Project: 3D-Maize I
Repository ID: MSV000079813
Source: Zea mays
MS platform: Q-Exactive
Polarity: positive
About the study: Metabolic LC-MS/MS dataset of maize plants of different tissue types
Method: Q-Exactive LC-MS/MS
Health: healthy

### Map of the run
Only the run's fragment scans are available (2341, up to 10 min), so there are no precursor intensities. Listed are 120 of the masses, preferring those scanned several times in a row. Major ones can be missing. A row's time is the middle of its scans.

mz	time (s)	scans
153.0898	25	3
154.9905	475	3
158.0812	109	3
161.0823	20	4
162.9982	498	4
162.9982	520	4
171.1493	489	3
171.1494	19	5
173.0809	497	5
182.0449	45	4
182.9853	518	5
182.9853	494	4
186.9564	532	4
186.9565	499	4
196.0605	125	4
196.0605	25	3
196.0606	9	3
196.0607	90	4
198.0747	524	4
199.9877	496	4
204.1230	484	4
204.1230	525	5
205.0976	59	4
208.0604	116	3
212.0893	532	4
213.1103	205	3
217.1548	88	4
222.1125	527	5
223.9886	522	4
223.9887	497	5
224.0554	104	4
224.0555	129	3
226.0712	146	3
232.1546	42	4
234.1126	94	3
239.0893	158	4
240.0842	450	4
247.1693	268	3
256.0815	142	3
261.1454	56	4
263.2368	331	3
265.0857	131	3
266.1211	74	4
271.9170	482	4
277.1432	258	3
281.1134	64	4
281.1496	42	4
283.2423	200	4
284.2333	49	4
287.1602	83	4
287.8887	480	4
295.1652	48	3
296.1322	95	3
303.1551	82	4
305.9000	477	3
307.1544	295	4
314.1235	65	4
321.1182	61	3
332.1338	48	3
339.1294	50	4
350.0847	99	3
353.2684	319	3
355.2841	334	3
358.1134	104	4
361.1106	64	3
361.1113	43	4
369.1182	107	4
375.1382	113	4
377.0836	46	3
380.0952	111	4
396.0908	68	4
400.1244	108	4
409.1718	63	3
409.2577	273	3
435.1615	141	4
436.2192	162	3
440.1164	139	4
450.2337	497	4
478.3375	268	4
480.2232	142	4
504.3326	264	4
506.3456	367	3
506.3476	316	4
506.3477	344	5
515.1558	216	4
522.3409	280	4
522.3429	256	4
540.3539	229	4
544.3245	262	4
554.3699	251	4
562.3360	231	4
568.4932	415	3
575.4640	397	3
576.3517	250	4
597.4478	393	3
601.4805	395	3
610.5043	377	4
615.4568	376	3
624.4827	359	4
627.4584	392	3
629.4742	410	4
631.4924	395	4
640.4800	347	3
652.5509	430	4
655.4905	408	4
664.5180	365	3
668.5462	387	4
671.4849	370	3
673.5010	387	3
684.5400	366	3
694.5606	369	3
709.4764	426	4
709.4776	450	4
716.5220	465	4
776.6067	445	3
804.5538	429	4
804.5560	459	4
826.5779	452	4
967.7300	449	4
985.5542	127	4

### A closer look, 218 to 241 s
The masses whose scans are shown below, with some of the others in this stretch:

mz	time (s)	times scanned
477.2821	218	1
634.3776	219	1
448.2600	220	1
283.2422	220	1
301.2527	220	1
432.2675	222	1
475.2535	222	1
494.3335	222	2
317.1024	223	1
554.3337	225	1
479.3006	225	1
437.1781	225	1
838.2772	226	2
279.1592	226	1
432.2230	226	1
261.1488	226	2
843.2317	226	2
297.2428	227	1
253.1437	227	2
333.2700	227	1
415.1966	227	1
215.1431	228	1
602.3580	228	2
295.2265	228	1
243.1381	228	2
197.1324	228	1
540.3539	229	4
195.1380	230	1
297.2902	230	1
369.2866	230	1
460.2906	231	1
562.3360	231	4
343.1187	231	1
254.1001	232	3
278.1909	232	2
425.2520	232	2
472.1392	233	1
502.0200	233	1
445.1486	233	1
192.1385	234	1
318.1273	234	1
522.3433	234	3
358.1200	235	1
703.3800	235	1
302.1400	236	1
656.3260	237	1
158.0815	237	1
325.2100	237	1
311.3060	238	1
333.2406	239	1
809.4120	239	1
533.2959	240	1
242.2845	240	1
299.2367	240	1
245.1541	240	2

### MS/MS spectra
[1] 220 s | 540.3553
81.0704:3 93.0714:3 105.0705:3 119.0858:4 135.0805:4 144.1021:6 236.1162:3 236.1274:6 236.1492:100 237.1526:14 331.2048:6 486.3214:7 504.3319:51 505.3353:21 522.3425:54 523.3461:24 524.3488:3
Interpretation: Tentative composition C29H50NO8+.
Peak assignments: 135.0805 C9H11O+; 144.1021 C7H14NO2+; 236.1492 C10H22NO5+; 486.3214 C29H44NO5+ (loss of 3 H2O); 504.3319 C29H46NO6+ (loss of 2 H2O); 522.3425 C29H48NO7+ (loss of H2O)

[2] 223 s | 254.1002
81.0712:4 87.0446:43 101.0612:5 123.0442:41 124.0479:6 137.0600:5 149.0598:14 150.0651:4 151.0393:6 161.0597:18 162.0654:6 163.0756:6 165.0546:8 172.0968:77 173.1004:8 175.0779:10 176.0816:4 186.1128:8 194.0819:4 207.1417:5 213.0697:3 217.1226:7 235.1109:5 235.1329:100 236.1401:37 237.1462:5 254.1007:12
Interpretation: Ion C10H17NNaO5+, likely [M+Na]+ of C10H17NO5; structure open. Another ion of the same compound would help confirm this.
Peak assignments: 87.0446 C4H7O2+; 123.0442 C7H7O2+; 137.0600 C8H9O2+; 149.0598 C9H9O2+; 151.0393 C8H7O3+; 161.0597 C10H9O2+; 163.0756 C10H11O2+; 165.0546 C9H9O3+; 172.0968 C8H14NO3+ (loss of C2H3NaO2); 186.1128 C9H16NO3+ (loss of CHNaO2); 194.0819 C10H12NO3+; 254.1007 C10H17NNaO5+ (precursor)

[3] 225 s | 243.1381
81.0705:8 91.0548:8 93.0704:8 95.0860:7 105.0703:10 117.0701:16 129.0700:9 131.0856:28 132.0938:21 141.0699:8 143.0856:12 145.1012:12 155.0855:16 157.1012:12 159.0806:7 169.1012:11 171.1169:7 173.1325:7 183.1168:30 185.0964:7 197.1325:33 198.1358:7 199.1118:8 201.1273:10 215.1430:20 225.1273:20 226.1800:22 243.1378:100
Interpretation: Ion formula C16H19O2+; adduct and structure open.
Peak assignments: 81.0705 C6H9+; 91.0548 C7H7+; 93.0704 C7H9+; 95.0860 C7H11+; 105.0703 C8H9+; 117.0701 C9H9+; 129.0700 C10H9+; 131.0856 C10H11+; 132.0938 C10H12+•; 141.0699 C11H9+; 143.0856 C11H11+; 145.1012 C11H13+ (loss of C5H6O2); 155.0855 C12H11+ (loss of C4H8O2); 157.1012 C12H13+ (loss of C4H6O2); 159.0806 C11H11O+ (loss of C5H8O); 169.1012 C13H13+ (loss of C3H6O2); 171.1169 C13H15+ (loss of C3H4O2); 173.1325 C13H17+ (loss of C3H2O2); 183.1168 C14H15+ (loss of C2H4O2); 185.0964 C13H13O+ (loss of C3H6O); 197.1325 C15H17+ (loss of CH2O2); 199.1118 C14H15O+ (loss of C2H4O); 201.1273 C14H17O+ (loss of C2H2O); 215.1430 C15H19O+ (loss of CO); 225.1273 C16H17O+ (loss of H2O); 243.1378 C16H19O2+ (precursor)

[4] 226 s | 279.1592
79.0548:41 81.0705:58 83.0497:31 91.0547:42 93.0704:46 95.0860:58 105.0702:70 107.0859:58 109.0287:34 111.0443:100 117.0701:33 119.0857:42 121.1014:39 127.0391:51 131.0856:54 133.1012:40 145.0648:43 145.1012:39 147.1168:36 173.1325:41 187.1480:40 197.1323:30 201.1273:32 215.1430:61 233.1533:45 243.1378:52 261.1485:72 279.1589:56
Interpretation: [M+H]+ of C16H22O4; a weak lead is 7-oxobrefeldin A, CC1CCCC=CC2CC(=O)CC2C(O)C=CC(=O)O1 or something close to it.
Peak assignments: 79.0548 C6H7+; 81.0705 C6H9+; 83.0497 C5H7O+; 91.0547 C7H7+; 93.0704 C7H9+; 95.0860 C7H11+; 105.0702 C8H9+; 107.0859 C8H11+; 109.0287 C6H5O2+; 111.0443 C6H7O2+; 117.0701 C9H9+; 119.0857 C9H11+; 127.0391 C6H7O3+; 131.0856 C10H11+; 133.1012 C10H13+; 145.0648 C10H9O+; 145.1012 C11H13+; 147.1168 C11H15+; 173.1325 C13H17+; 187.1480 C14H19+ (loss of C2H4O4); 197.1323 C15H17+; 201.1273 C14H17O+ (loss of C2H6O3); 215.1430 C15H19O+ (loss of CH2O2 + H2O); 233.1533 C15H21O2+ (loss of CH2O2); 243.1378 C16H19O2+ (loss of 2 H2O); 261.1485 C16H21O3+ (loss of H2O); 279.1589 C16H23O4+ (precursor)
Structure candidates for C16H22O4 [M+H]+, most likely first: 7-oxobrefeldin A, CC1CCCC=CC2CC(=O)CC2C(O)C=CC(=O)O1: 0.42; something else: 0.58

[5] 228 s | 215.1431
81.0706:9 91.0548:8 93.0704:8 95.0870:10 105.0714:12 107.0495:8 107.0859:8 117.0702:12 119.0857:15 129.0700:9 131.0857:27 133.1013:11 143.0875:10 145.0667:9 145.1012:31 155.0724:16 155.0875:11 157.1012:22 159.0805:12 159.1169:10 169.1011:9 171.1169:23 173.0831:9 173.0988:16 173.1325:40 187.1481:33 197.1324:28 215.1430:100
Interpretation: Ion formula C15H19O+; adduct and structure open.
Peak assignments: 81.0706 C6H9+; 91.0548 C7H7+; 93.0704 C7H9+; 107.0495 C7H7O+; 107.0859 C8H11+; 117.0702 C9H9+ (loss of C6H10O); 119.0857 C9H11+ (loss of C6H8O); 129.0700 C10H9+ (loss of C5H10O); 131.0857 C10H11+ (loss of C5H8O); 133.1013 C10H13+ (loss of C5H6O); 145.1012 C11H13+ (loss of C4H6O); 157.1012 C12H13+ (loss of C3H6O); 159.0805 C11H11O+ (loss of C4H8); 159.1169 C12H15+ (loss of C3H4O); 169.1011 C13H13+ (loss of C2H6O); 171.1169 C13H15+ (loss of C2H4O); 173.1325 C13H17+ (loss of C2H2O); 187.1481 C14H19+ (loss of CO); 197.1324 C15H17+ (loss of H2O); 215.1430 C15H19O+ (precursor)

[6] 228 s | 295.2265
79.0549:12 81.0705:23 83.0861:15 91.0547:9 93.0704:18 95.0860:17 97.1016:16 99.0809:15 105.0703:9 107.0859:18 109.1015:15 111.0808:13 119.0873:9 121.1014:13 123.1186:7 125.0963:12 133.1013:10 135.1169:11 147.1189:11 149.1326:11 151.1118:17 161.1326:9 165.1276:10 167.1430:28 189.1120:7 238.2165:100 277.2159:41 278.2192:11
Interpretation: Ion C18H31O3+, likely [M+H]+ of C18H30O3; structure open.
Peak assignments: 79.0549 C6H7+; 81.0705 C6H9+; 83.0861 C6H11+; 91.0547 C7H7+; 93.0704 C7H9+; 95.0860 C7H11+; 97.1016 C7H13+; 99.0809 C6H11O+; 105.0703 C8H9+; 107.0859 C8H11+; 109.1015 C8H13+; 111.0808 C7H11O+; 125.0963 C8H13O+; 133.1013 C10H13+; 135.1169 C10H15+; 149.1326 C11H17+; 151.1118 C10H15O+; 161.1326 C12H17+; 165.1276 C11H17O+; 167.1430 C11H19O+; 277.2159 C18H29O2+ (loss of H2O)

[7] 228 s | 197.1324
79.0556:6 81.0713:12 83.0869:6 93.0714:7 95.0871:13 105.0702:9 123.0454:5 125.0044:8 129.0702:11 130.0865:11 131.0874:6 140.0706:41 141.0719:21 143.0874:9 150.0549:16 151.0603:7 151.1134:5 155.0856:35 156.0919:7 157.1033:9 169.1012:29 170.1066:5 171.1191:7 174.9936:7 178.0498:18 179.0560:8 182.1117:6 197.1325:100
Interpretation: Ion formula C15H17+; adduct and structure open. Another ion of the same compound would help confirm this.

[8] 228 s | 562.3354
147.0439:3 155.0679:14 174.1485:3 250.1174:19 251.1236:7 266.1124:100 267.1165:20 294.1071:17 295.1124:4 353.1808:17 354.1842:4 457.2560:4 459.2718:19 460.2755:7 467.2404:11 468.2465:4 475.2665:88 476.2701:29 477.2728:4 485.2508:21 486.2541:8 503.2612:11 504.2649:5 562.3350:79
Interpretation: Formula candidates: C29H49NNaO8+ 0.15.

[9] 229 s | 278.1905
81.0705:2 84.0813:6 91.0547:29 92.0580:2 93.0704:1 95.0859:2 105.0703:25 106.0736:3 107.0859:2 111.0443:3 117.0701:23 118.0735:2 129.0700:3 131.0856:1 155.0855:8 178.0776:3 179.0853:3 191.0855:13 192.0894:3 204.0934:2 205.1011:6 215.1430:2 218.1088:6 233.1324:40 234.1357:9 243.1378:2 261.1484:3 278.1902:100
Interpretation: Ion formula C20H24N+; adduct and structure open. Likely class: Dibenzocycloheptenes.
Peak assignments: 81.0705 C6H9+; 84.0813 C5H10N+; 91.0547 C7H7+; 95.0859 C7H11+; 105.0703 C8H9+; 107.0859 C8H11+; 117.0701 C9H9+; 129.0700 C10H9+; 155.0855 C12H11+; 179.0853 C14H11+ (loss of C6H13N); 191.0855 C15H11+ (loss of C5H13N); 205.1011 C16H13+ (loss of C4H11N); 218.1088 C17H14+•; 233.1324 C18H17+ (loss of C2H7N); 278.1902 C20H24N+ (precursor)

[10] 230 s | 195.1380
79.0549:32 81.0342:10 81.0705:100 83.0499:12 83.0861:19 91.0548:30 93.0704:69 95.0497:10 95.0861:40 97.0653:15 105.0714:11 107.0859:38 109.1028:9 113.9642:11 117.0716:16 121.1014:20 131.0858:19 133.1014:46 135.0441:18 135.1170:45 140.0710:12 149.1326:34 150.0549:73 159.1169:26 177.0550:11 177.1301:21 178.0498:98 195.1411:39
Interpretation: Ion formula C12H19O2+; adduct and structure open.
Peak assignments: 79.0549 C6H7+; 81.0342 C5H5O+; 81.0705 C6H9+; 83.0499 C5H7O+; 83.0861 C6H11+; 91.0548 C7H7+; 93.0704 C7H9+; 95.0497 C6H7O+; 95.0861 C7H11+; 97.0653 C6H9O+ (loss of C6H10O); 107.0859 C8H11+ (loss of C4H8O2); 131.0858 C10H11+; 133.1014 C10H13+ (loss of C2H6O2); 135.1170 C10H15+ (loss of C2H4O2); 149.1326 C11H17+ (loss of CH2O2); 159.1169 C12H15+ (loss of 2 H2O)

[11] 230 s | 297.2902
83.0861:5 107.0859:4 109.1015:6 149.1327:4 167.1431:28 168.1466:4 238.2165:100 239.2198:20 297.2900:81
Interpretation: Ion formula C18H37N2O+; adduct and structure open.
Peak assignments: 83.0861 C6H11+; 107.0859 C8H11+; 109.1015 C8H13+; 167.1431 C11H19O+; 238.2165 C15H28NO+ (loss of C3H9N); 297.2900 C18H37N2O+ (precursor)

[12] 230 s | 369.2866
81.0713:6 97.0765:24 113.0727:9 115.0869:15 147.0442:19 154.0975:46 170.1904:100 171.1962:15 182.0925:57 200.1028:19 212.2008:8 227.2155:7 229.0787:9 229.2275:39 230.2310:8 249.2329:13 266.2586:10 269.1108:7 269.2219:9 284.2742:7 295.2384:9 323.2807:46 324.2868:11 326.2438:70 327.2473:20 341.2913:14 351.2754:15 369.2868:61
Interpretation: Mass differences fit CO to 341.2913, CH2O2 to 323.2807. Formula candidates: C19H37N4O3+ 0.88. Top candidate: [M+H]+ of C19H36N4O3. Under C19H37N4O3+: peaks explained: 351.2754 C19H35N4O2+, 341.2913 C18H37N4O2+, 326.2438 C17H32N3O3+, 323.2807 C18H35N4O+, 295.2384 C17H31N2O2+, 269.2219 C15H29N2O2+, 266.2586 C16H32N3+, 249.2329 C16H29N2+, 229.2275 C13H29N2O+, 212.2008 C13H26NO+, 200.1028 C8H14N3O3+, 182.0925 C8H12N3O2+, 170.1904 C11H24N+, 154.0975 C7H12N3O+, 147.0442 C9H7O2+, 115.0869 C5H11N2O+, 97.0765 C5H9N2+.

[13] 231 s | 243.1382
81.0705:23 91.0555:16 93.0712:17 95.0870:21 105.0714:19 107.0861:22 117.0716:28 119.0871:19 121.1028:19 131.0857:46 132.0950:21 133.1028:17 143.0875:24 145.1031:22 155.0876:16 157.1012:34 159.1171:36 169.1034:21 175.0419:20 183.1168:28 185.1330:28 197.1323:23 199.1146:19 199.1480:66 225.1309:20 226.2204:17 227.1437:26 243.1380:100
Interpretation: Appears at about the same time as scan 4, and the two masses fit one molecule, C16H22O4, as [M+H]+ there and [M+H-2H2O]+ here. The ion is then C16H19O2+.

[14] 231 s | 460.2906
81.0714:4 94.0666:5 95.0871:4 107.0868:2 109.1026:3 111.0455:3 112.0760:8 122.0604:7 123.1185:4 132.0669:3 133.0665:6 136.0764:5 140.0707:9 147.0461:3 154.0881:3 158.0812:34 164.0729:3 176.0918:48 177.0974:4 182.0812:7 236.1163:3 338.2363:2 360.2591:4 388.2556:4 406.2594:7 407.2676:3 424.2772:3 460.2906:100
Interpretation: Mass differences fit 3 H2O to 406.2594. Formula candidates: C23H42NO8+ 0.90. Top candidate: [M+H]+ of C23H41NO8. Under C23H42NO8+: fragment formulas: 406.2594 C23H36NO5+, 182.0812 C9H12NO3+, 176.0918 C7H14NO4+, 158.0812 C7H12NO3+, 140.0707 C7H10NO2+, 136.0764 C8H10NO+, 122.0604 C7H8NO+, 112.0760 C6H10NO+, 107.0868 C8H11+.

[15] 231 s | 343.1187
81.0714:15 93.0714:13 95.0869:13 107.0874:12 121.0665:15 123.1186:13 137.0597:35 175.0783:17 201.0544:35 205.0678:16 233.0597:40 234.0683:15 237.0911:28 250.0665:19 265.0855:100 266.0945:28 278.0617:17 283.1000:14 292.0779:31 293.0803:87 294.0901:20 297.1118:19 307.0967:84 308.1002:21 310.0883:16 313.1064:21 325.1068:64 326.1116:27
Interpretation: Ion C19H19O6+, likely [M+H]+ of C19H18O6; structure open.
Peak assignments: 137.0597 C8H9O2+; 201.0544 C12H9O3+; 233.0597 C16H9O2+; 234.0683 C16H10O2+•; 237.0911 C16H13O2+; 265.0855 C17H13O3+ (loss of C2H6O3); 266.0945 C17H14O3+•; 293.0803 C18H13O4+; 294.0901 C18H14O4+•; 297.1118 C18H17O4+ (loss of CH2O2); 307.0967 C19H15O4+ (loss of 2 H2O); 325.1068 C19H17O5+ (loss of H2O)
Structure candidates for C19H18O6 [M+H]+, most likely first: Decarboxylated 8,5'-diferulic acid, COc1cc(C=Cc2cc(C=CC(=O)O)cc(OC)c2O)ccc1O: 0.10; COc1cc(C=Cc2cc(O)c(OC)cc2C=CC(=O)O)ccc1O: 0.04; something else: 0.86

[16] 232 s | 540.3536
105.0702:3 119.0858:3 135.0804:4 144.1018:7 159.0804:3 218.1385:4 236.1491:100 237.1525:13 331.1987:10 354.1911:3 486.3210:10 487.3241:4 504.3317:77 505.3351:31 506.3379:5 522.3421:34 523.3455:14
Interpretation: Tentative composition C29H50NO8+.
Peak assignments: 135.0804 C9H11O+; 144.1018 C7H14NO2+; 218.1385 C10H20NO4+; 236.1491 C10H22NO5+; 486.3210 C29H44NO5+ (loss of 3 H2O); 504.3317 C29H46NO6+ (loss of 2 H2O); 522.3421 C29H48NO7+ (loss of H2O)

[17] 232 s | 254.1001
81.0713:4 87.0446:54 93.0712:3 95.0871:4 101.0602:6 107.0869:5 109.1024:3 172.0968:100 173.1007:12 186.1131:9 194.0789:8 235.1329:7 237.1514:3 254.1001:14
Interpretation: [M+Na]+ of C10H17NO5; best candidate, uncertain: 2-[acetyl(2-acetyloxyethyl)amino]ethyl acetate, CC(=O)OCCN(CCOC(C)=O)C(C)=O.
Peak assignments: 87.0446 C4H7O2+; 101.0602 C5H9O2+; 172.0968 C8H14NO3+ (loss of C2H3NaO2); 186.1131 C9H16NO3+ (loss of CHNaO2); 194.0789 C8H13NNaO3+ (loss of C2H4O2); 254.1001 C10H17NNaO5+ (precursor)
Structure candidates for C10H17NO5 [M+Na]+, most likely first: 2-[acetyl(2-acetyloxyethyl)amino]ethyl acetate, CC(=O)OCCN(CCOC(C)=O)C(C)=O: 0.62; something else: 0.38

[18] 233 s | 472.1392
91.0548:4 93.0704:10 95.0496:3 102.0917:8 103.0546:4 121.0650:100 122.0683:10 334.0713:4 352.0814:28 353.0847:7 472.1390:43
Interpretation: Ion C27H22NO7+, likely [M+H]+ of C27H21NO7; structure open.
Peak assignments: 91.0548 C7H7+; 93.0704 C7H9+; 121.0650 C8H9O+; 352.0814 C19H14NO6+; 472.1390 C27H22NO7+ (precursor)
Structure candidates for C27H21NO7 [M+H]+, most likely first: COc1cc2cc3c(c(-c4ccc(O)c(O)c4)c2cc1O)C(=O)N(CCc1ccc(O)cc1)C3=O: 0.09; COc1cc2c3c(n(CCc4ccc(O)cc4)c(=O)c2cc1OC)-c1cc2c(cc1C3=O)OCO2 (in silico): 0.03; something else: 0.88

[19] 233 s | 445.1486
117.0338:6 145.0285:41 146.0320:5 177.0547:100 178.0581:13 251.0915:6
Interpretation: [M+H]+ of C23H24O9; best candidate, uncertain: Diferuloyl glycerol, COc1cc(C=CC(=O)OCC(O)COC(=O)C=Cc2ccc(O)c(OC)c2)ccc1O.
Peak assignments: 117.0338 C8H5O+; 145.0285 C9H5O2+; 177.0547 C10H9O3+; 251.0915 C13H15O5+
Structure candidates for C23H24O9 [M+H]+, most likely first: Diferuloyl glycerol, COc1cc(C=CC(=O)OCC(O)COC(=O)C=Cc2ccc(O)c(OC)c2)ccc1O: 0.61; 1,2-diferuloyl-glycerol, COc1cc(C=CC(=O)OCC(CO)OC(=O)C=Cc2ccc(O)c(OC)c2)ccc1O: 0.26; something else: 0.13

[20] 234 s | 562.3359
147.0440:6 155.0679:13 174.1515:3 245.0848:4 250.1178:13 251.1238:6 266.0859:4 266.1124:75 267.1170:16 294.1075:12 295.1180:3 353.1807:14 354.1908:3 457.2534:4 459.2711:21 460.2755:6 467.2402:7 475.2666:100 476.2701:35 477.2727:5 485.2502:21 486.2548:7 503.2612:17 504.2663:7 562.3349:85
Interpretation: Tentative composition C29H49NNaO8+. Another ion of the same compound would help confirm this.
Peak assignments: 147.0440 C9H7O2+; 155.0679 C6H12NaO3+; 266.0859 C7H17NNaO8+; 294.1075 C13H19NaO6+•; 459.2711 C25H40NaO6+; 475.2666 C25H40NaO7+ (loss of C4H9NO); 503.2612 C26H40NaO8+ (loss of C3H9N); 562.3349 C29H49NNaO8+ (precursor)

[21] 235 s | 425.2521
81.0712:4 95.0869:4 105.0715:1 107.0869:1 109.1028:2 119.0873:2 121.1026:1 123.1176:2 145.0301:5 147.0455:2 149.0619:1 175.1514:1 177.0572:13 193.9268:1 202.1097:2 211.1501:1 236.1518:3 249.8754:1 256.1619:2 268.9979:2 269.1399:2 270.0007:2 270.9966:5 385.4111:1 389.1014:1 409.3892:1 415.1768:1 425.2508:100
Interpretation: Not annotated.

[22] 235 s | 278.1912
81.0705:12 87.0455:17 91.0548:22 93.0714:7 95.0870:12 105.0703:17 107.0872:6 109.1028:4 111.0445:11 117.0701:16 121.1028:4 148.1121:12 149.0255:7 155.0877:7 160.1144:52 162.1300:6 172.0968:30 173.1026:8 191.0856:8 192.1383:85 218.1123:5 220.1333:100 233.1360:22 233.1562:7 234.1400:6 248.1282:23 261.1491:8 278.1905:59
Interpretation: Tentative composition C20H24N+. This scan alone may not settle the call. Much of the strong signal is not assigned to this ion.

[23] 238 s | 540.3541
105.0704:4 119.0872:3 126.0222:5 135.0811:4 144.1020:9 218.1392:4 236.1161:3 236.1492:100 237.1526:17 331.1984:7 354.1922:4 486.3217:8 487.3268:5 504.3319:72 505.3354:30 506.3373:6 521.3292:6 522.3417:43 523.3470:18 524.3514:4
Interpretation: Tentative composition C29H50NO8+.
Peak assignments: 144.1020 C7H14NO2+; 218.1392 C10H20NO4+; 236.1492 C10H22NO5+; 486.3217 C29H44NO5+ (loss of 3 H2O); 487.3268 C26H47O8+ (loss of C3H3N); 504.3319 C29H46NO6+ (loss of 2 H2O); 522.3417 C29H48NO7+ (loss of H2O)

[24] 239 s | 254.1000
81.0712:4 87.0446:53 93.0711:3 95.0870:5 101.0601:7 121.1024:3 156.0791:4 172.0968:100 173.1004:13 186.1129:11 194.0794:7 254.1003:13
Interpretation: [M+Na]+ of C10H17NO5; best candidate, uncertain: 2-[acetyl(2-acetyloxyethyl)amino]ethyl acetate, CC(=O)OCCN(CCOC(C)=O)C(C)=O.
Peak assignments: 87.0446 C4H7O2+; 101.0601 C5H9O2+; 172.0968 C8H14NO3+ (loss of C2H3NaO2); 186.1129 C9H16NO3+ (loss of CHNaO2); 194.0794 C8H13NNaO3+ (loss of C2H4O2); 254.1003 C10H17NNaO5+ (precursor)
Structure candidates for C10H17NO5 [M+Na]+, most likely first: 2-[acetyl(2-acetyloxyethyl)amino]ethyl acetate, CC(=O)OCCN(CCOC(C)=O)C(C)=O: 0.63; something else: 0.37

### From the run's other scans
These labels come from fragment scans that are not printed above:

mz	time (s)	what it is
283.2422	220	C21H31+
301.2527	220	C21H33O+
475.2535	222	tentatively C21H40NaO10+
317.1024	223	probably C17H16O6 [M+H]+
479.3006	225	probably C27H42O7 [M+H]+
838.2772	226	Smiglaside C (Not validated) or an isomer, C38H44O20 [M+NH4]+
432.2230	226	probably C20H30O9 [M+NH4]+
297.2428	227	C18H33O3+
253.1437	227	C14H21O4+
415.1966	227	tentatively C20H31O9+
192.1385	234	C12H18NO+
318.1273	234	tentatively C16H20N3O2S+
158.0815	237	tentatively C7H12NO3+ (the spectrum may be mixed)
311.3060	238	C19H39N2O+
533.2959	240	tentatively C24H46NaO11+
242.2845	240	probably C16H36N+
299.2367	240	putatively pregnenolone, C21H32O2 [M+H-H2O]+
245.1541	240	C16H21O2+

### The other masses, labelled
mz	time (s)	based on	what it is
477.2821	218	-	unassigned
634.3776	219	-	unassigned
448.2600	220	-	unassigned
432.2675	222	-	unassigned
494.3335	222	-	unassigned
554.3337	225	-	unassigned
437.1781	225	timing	probably [M+Na]+ of the molecule that gives 432.2230 (C20H30O9)
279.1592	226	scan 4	tentatively 7-oxobrefeldin A or an isomer, C16H22O4 [M+H]+
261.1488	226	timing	probably [M+H-H2O]+ of the molecule that gives 279.1592 (tentatively 7-oxobrefeldin A or an isomer)
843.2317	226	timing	probably [M+Na]+ of the molecule that gives 838.2772 (Smiglaside C (Not validated) or an isomer)
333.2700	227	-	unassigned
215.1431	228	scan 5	C15H19O+
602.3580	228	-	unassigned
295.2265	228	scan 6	probably C18H30O3 [M+H]+
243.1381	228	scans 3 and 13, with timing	probably [M+H-2H2O]+ of the molecule that gives 279.1592 (tentatively 7-oxobrefeldin A or an isomer)
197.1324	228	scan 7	probably C15H17+
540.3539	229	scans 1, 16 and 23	tentatively C29H50NO8+
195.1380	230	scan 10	C12H19O2+
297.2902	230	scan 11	C18H37N2O+
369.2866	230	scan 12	unassigned
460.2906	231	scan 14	unassigned
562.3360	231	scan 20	tentatively C29H49NNaO8+
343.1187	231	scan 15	probably C19H18O6 [M+H]+
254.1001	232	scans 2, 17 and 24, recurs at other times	tentatively 2-[acetyl(2-acetyloxyethyl)amino]ethyl acetate, C10H17NO5 [M+Na]+, usually a lab contaminant (perhaps background, or a peak's tail)
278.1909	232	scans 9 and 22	C20H24N+
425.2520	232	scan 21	unassigned
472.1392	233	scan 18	probably C27H21NO7 [M+H]+
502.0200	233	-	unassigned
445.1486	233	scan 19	tentatively Diferuloyl glycerol, C23H24O9 [M+H]+
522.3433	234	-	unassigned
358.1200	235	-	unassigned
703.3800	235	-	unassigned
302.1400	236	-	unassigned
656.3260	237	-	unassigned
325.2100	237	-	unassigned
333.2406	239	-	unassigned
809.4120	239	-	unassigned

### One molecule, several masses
- At 226 s, 2 masses probably come from one molecule, Smiglaside C (Not validated) or an isomer (C38H44O20): 838.2772 [M+NH4]+ and 843.2317 [M+Na]+.
- At 226 s, 3 masses probably come from one molecule, tentatively 7-oxobrefeldin A or an isomer (C16H22O4): 279.1592 [M+H]+, 261.1488 [M+H-H2O]+ and 243.1381 [M+H-2H2O]+.
- At 226 s, 2 masses probably come from one molecule, C20H30O9: 432.2230 [M+NH4]+ and 437.1781 [M+Na]+.